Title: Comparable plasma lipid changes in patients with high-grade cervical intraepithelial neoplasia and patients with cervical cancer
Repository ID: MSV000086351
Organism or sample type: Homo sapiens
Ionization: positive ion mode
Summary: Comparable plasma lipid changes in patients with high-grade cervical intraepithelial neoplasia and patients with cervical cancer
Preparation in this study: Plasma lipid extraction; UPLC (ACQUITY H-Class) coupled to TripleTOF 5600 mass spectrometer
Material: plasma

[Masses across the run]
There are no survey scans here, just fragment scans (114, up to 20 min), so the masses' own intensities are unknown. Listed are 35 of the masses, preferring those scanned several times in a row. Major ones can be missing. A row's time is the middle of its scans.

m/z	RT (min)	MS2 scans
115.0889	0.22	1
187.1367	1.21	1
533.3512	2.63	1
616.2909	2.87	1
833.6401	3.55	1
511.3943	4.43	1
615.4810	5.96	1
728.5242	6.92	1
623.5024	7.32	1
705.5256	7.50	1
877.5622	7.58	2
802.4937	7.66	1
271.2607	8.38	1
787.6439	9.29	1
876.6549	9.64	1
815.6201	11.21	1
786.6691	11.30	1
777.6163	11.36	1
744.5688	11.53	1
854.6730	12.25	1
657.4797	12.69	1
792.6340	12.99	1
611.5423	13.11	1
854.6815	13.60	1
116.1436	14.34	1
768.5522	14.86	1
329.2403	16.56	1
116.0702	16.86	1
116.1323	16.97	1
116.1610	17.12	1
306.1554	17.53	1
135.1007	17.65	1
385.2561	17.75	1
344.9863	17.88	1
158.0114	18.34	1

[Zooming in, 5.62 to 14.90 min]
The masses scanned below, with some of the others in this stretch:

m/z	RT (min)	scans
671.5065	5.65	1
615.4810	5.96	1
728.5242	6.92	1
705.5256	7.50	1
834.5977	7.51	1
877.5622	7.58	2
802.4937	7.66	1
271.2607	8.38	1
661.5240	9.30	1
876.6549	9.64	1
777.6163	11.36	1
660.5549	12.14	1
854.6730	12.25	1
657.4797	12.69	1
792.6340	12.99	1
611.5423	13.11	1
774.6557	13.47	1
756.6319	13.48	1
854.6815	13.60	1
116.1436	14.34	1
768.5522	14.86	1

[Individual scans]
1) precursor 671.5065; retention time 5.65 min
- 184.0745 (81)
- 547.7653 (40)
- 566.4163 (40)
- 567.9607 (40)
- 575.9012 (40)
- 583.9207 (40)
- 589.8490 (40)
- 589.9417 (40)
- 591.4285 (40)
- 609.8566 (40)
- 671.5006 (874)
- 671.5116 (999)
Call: Reads as inorganic or metal-containing ion. Confidence 0.65.

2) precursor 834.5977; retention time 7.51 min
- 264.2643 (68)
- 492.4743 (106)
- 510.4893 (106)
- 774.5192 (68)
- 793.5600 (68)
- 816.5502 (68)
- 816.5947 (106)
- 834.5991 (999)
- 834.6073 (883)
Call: Likely formula C44H83NO13 ([M+H]+, ion C44H84NO13+).

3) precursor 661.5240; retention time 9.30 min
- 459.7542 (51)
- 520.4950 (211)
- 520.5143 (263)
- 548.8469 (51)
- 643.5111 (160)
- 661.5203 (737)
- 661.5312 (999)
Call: A weak lead: PE-Cer 34:1;O2, C36H73N2O6P, [M+H]+. Confidence 0.51.
Peak formulas, by exact mass: 643.5111: C36H72N2O5P+ loss of H2O; 661.5203: C36H74N2O6P+ precursor; 661.5312: C36H74N2O6P+ precursor

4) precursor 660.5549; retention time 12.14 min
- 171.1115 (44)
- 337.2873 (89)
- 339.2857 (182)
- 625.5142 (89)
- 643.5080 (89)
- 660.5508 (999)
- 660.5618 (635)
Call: Ion formula probably C41H74NO5+.

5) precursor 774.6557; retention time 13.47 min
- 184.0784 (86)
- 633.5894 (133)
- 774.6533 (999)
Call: A weak lead: SM 39:1;O2, C44H89N2O6P, [M+H]+. The selected precursor is its M+1 isotope peak. Confidence 0.66.

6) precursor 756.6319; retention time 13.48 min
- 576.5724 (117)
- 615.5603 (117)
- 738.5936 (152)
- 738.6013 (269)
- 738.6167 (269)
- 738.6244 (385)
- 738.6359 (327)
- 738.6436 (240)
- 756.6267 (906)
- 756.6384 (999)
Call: Ion formula probably C44H87NO6P+. This ion alone may not settle the call.

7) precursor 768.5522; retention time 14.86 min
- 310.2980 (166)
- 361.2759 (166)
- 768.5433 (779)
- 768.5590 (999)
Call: Ion formula probably C43H79NO8P+.

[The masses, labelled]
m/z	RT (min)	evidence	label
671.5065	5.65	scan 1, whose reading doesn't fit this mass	unlabelled
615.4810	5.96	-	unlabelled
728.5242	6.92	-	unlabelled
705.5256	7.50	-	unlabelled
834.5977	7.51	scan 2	probably C44H83NO13 [M+H]+
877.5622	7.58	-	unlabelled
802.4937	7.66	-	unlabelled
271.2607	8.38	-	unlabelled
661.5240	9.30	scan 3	tentatively PE-Cer 34:1;O2, C36H73N2O6P [M+H]+
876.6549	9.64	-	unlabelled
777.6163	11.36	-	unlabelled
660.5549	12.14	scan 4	tentatively C41H74NO5+
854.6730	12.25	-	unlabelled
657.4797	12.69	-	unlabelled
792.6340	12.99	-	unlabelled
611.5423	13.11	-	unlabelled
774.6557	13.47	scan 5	perhaps an isotope peak of C44H90N2O6P+
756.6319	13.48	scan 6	tentatively C44H87NO6P+
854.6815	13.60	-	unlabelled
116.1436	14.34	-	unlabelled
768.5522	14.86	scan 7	tentatively C43H79NO8P+